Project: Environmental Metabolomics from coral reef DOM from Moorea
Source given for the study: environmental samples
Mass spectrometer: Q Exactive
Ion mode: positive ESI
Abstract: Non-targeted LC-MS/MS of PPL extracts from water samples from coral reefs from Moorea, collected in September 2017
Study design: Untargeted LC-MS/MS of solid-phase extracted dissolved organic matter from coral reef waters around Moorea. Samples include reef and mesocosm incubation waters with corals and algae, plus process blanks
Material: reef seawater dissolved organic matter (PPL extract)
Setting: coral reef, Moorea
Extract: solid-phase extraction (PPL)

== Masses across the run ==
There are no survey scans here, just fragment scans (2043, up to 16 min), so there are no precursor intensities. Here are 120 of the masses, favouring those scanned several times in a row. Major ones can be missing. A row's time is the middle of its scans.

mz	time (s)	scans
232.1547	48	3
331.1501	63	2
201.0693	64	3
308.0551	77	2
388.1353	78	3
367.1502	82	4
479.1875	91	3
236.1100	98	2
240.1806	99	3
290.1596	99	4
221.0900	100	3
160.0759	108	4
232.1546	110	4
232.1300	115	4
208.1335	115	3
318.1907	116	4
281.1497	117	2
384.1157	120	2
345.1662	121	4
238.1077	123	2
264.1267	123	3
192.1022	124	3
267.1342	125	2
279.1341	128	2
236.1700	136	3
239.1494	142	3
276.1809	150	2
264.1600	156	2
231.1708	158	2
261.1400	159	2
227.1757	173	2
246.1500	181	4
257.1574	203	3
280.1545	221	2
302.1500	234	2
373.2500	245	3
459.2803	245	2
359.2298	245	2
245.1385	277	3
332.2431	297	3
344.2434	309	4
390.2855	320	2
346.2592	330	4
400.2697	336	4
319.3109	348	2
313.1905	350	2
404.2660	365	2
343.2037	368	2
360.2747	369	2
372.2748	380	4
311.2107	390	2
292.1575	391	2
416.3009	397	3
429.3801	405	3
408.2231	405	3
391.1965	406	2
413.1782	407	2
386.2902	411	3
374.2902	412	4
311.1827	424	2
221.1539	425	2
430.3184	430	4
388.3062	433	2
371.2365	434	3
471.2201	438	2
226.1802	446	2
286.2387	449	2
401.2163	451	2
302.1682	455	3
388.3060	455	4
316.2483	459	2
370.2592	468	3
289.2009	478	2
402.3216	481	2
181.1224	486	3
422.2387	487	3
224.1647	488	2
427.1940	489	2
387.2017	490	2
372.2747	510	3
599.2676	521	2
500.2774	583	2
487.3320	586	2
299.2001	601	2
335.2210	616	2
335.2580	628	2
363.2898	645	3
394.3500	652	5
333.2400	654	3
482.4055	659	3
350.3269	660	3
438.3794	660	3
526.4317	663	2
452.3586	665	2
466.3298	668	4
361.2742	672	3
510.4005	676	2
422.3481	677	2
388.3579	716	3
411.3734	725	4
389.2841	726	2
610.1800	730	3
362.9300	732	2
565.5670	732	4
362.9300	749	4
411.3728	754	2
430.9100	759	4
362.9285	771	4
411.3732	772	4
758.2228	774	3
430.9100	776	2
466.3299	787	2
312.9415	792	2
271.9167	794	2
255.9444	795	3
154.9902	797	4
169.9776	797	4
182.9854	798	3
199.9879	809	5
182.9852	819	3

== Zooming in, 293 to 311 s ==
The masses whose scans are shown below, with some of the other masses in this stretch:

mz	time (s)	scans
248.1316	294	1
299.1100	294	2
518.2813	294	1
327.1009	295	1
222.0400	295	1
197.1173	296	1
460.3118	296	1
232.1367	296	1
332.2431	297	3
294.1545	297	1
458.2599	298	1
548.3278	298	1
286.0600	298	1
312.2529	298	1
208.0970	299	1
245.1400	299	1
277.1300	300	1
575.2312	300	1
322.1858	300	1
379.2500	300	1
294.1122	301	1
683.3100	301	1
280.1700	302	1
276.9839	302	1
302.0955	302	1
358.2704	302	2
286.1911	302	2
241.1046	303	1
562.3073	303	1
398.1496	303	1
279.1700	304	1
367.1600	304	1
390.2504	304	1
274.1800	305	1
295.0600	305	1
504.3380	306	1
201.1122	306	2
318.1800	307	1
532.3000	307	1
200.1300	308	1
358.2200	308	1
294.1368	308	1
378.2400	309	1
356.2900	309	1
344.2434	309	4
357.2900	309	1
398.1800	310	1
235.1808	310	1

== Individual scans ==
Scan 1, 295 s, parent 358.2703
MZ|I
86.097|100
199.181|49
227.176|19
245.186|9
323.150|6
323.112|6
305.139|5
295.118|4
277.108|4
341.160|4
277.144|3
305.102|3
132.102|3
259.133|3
Likely formula C18H35N3O4 ([M+H]+, ion C18H36N3O4+). (p = 0.98)

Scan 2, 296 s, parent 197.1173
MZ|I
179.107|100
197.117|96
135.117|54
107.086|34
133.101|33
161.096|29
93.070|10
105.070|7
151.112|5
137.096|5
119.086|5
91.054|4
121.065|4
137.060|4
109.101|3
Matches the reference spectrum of Loliolide. Formula C11H16O3, ion [M+H]+, structure C1C(O)CC2(C)OC(=O)C=C2C1(C)C. (Organoheterocyclic compounds > Benzofurans)

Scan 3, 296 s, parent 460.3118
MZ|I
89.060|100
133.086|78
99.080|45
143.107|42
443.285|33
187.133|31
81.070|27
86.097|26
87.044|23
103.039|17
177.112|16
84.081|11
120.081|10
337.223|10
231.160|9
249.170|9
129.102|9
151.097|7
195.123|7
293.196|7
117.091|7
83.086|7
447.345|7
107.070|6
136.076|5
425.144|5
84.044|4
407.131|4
Composition C20H46NO10+; not identified further. (p = 1.00) Class: Organooxygen compounds.

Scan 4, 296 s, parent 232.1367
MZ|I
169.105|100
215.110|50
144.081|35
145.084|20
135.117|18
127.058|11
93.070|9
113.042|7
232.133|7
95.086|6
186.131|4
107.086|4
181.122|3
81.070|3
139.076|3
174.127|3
Composition C11H22NO2S+; not identified further. (p = 0.99)

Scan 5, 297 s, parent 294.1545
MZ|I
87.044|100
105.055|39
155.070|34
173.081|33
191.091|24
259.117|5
Tentatively 3R-[3R-(3R-Hydroxybutyryloxy)-butyryloxy)buteric acid, CC(O)CC(=O)OC(C)CC(=O)OC(C)CC(=O)O (C12H20O7, [M+NH4]+). (p = 0.70). Class: Carboxylic acids and derivatives.
Ranked candidates for C12H20O7 [M+NH4]+: 3R-[3R-(3R-Hydroxybutyryloxy)-butyryloxy)buteric acid, CC(O)CC(=O)OC(C)CC(=O)OC(C)CC(=O)O, p=0.70; not listed, p=0.30

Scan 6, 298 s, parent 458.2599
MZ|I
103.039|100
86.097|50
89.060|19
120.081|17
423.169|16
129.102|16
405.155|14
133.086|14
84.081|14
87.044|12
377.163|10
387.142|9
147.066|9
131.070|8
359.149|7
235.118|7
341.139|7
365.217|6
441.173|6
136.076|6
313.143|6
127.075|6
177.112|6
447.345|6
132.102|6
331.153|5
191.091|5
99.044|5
Composition C19H40NO11+; not identified further. This scan alone may not settle the call. (p = 0.93)

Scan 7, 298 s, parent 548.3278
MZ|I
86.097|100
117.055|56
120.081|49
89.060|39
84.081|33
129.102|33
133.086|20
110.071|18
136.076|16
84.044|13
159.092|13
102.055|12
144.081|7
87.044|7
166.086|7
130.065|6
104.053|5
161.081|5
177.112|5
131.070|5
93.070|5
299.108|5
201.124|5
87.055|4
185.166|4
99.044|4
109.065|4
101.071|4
Ion formula probably C23H50NO13+. This scan alone may not settle the call. (p = 0.81)

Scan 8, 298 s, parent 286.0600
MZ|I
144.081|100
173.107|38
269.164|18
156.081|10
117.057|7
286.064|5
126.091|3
No confident formula. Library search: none.

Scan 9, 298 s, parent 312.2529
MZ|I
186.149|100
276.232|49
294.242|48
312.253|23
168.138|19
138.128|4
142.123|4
Fragment formulas: 294.242 C18H32NO2+, 276.232 C18H30NO+, 186.149 C10H20NO2+. Likely formula C18H33NO3 ([M+H]+, ion C18H34NO3+). (p = 0.87)

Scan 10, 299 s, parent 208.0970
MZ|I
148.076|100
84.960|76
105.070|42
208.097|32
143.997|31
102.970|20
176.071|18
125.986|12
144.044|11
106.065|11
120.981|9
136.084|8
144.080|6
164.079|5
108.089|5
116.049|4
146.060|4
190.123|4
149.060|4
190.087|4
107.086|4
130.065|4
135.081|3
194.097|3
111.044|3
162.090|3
Mass differences fit CH4O to 176.071, C2H4O2 to 148.076. Fragments: 176.071 C10H10NO2+, 148.076 C9H10NO+, 144.044 C9H6NO+, 116.049 C8H6N+, 106.065 C7H8N+, 105.070 C8H9+. Likely formula C11H13NO3 ([M+H]+, ion C11H14NO3+). (p = 0.72)

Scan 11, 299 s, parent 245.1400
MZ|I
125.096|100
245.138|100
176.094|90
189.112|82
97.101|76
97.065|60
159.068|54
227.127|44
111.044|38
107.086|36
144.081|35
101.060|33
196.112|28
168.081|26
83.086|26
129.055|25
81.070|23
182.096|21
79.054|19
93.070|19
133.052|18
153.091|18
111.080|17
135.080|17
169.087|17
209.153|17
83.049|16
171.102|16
Low-mass fragments fit 125.096 C8H13O+, 111.044 C6H7O2+, 107.086 C8H11+, 97.101 C7H13+, 97.065 C6H9O+. No confident formula. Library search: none.

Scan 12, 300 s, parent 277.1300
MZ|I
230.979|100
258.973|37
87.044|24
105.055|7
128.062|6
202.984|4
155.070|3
Low-mass fragments fit 105.055 C4H9O3+, 87.044 C4H7O2+. No confident formula. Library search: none.

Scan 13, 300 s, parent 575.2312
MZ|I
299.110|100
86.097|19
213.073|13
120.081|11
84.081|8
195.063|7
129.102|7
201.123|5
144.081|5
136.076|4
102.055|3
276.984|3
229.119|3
Elutes with scan 5, and together they fit one molecule, C12H20O7, as [M+NH4]+ there and [2M+Na]+ here. From this scan alone: Low-mass fragments fit 144.081 C10H10N+, 120.081 C8H10N+, 86.097 C5H12N+, 84.081 C5H10N+. No confident formula. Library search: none.

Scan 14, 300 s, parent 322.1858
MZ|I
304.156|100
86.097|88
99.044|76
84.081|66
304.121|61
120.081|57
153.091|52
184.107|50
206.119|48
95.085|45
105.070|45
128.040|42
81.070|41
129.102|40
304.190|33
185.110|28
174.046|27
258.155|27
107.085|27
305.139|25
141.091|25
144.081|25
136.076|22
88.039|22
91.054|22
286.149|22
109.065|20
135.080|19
Low-mass fragments fit 120.081 C8H10N+, 105.070 C8H9+, 95.085 C7H11+, 86.097 C5H12N+, 84.081 C5H10N+. No confident formula. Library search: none.

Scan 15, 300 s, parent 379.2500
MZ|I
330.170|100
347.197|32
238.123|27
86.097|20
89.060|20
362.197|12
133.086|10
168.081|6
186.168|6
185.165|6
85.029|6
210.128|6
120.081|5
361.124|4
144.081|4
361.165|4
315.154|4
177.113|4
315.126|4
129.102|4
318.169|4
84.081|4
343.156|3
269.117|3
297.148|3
Low-mass fragments fit 133.086 C6H13O3+, 89.060 C4H9O2+, 86.097 C5H12N+, 85.029 C4H5O2+. No confident formula. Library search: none.

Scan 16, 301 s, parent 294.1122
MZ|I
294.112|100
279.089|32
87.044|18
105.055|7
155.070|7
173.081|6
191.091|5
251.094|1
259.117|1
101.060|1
Low-mass fragments fit 155.070 C8H11O3+, 105.055 C4H9O3+, 87.044 C4H7O2+. Ranked ion formulas (unconfirmed): C18H16NO3+, score 0.54; C10H20N3O5S+, score 0.46. Top candidate: [M+H]+ of C18H15NO3. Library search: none.

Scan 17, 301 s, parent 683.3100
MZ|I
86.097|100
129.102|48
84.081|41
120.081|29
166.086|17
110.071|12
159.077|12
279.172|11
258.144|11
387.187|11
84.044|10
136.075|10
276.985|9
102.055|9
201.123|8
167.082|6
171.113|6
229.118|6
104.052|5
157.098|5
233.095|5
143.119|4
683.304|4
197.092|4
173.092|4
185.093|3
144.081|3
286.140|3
Low-mass fragments fit 129.102 C6H13N2O+, 120.081 C8H10N+, 110.071 C5H8N3+, 86.097 C5H12N+, 84.081 C5H10N+. Ranked ion formulas (unconfirmed): C26H47N6O15+, score 0.27. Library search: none.

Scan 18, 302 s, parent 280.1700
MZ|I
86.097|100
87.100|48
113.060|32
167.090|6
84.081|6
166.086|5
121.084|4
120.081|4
Low-mass fragments fit 86.097 C5H12N+, 84.081 C5H10N+. No confident formula. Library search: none.

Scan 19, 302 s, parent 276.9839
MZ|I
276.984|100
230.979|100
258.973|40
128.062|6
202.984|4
Reads as inorganic or metal-containing ion. (p = 0.80)

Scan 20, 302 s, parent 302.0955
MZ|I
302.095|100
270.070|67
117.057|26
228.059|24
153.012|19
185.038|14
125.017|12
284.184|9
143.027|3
Likely formula C15H15N3O2S ([M+H]+, ion C15H16N3O2S+). (p = 0.96)

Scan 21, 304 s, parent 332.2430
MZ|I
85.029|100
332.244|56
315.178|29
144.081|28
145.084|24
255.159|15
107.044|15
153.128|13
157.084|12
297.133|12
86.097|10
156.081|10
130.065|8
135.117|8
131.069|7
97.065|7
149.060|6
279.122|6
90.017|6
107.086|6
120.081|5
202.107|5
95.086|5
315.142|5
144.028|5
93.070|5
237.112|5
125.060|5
Level 3: CAR 10:0;O | C17H33NO5 | [M+H]+. Only the carbons, unsaturation and extra oxygens of the chain are known.

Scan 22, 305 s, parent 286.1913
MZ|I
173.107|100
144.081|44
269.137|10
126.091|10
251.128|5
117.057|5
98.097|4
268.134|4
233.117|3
Assigned ions: 173.107 C11H13N2+, 144.081 C10H10N+. Likely formula C17H23N3O ([M+H]+, ion C17H24N3O+). (p = 0.89)

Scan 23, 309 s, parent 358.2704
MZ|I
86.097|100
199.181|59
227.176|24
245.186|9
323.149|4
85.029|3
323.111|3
Likely formula C18H35N3O4 ([M+H]+, ion C18H36N3O4+). (p = 0.99)

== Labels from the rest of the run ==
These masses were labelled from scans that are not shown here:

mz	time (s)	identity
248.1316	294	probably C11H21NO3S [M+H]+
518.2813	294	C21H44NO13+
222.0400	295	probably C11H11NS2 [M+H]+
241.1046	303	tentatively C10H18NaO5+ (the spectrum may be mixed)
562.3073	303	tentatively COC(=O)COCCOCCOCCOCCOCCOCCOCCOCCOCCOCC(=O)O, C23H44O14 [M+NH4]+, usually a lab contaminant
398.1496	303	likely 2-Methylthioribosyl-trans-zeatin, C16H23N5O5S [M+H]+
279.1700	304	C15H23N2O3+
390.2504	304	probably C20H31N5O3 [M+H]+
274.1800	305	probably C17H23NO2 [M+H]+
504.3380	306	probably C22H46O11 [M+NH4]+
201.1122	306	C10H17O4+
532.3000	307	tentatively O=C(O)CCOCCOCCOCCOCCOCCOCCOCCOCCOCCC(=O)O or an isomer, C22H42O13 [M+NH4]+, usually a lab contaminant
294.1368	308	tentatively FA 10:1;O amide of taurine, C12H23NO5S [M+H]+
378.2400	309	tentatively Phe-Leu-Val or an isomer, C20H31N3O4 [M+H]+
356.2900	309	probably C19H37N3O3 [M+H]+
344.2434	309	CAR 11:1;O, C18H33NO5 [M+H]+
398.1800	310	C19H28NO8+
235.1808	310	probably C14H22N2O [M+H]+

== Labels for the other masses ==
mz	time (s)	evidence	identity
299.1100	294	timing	probably [M+Na]+ of the molecule that gives 294.1545 (C12H20O7)
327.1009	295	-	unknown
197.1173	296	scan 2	putatively Loliolide, C11H16O3 [M+H]+
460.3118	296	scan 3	C20H46NO10+
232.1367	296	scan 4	C11H22NO2S+
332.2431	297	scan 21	CAR 10:0;O, C17H33NO5 [M+H]+
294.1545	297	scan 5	tentatively 3R-[3R-(3R-Hydroxybutyryloxy)-butyryloxy)buteric acid, C12H20O7 [M+NH4]+
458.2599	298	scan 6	probably C19H40NO11+
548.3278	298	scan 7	tentatively C23H50NO13+
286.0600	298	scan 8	unknown
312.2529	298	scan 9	probably C18H33NO3 [M+H]+
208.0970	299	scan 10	probably C11H13NO3 [M+H]+
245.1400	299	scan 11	unknown
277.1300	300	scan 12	unknown
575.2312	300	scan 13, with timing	probably [2M+Na]+ of the molecule that gives 294.1545 (C12H20O7)
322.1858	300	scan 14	unknown
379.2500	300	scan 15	unknown
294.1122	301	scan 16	unknown
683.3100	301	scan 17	unknown
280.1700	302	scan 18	unknown
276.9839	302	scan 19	probably an inorganic or metal-containing ion
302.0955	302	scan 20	probably C15H15N3O2S [M+H]+
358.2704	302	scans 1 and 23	probably C18H35N3O4 [M+H]+
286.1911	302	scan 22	probably C17H23N3O [M+H]+
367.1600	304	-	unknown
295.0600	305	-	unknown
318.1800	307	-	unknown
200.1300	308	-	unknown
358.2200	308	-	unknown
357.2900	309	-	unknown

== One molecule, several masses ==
- At 297 s, 3 masses probably come from one molecule, tentatively 3R-[3R-(3R-Hydroxybutyryloxy)-butyryloxy)buteric acid (C12H20O7): 294.1545 [M+NH4]+, 299.1100 [M+Na]+ and 575.2312 [2M+Na]+.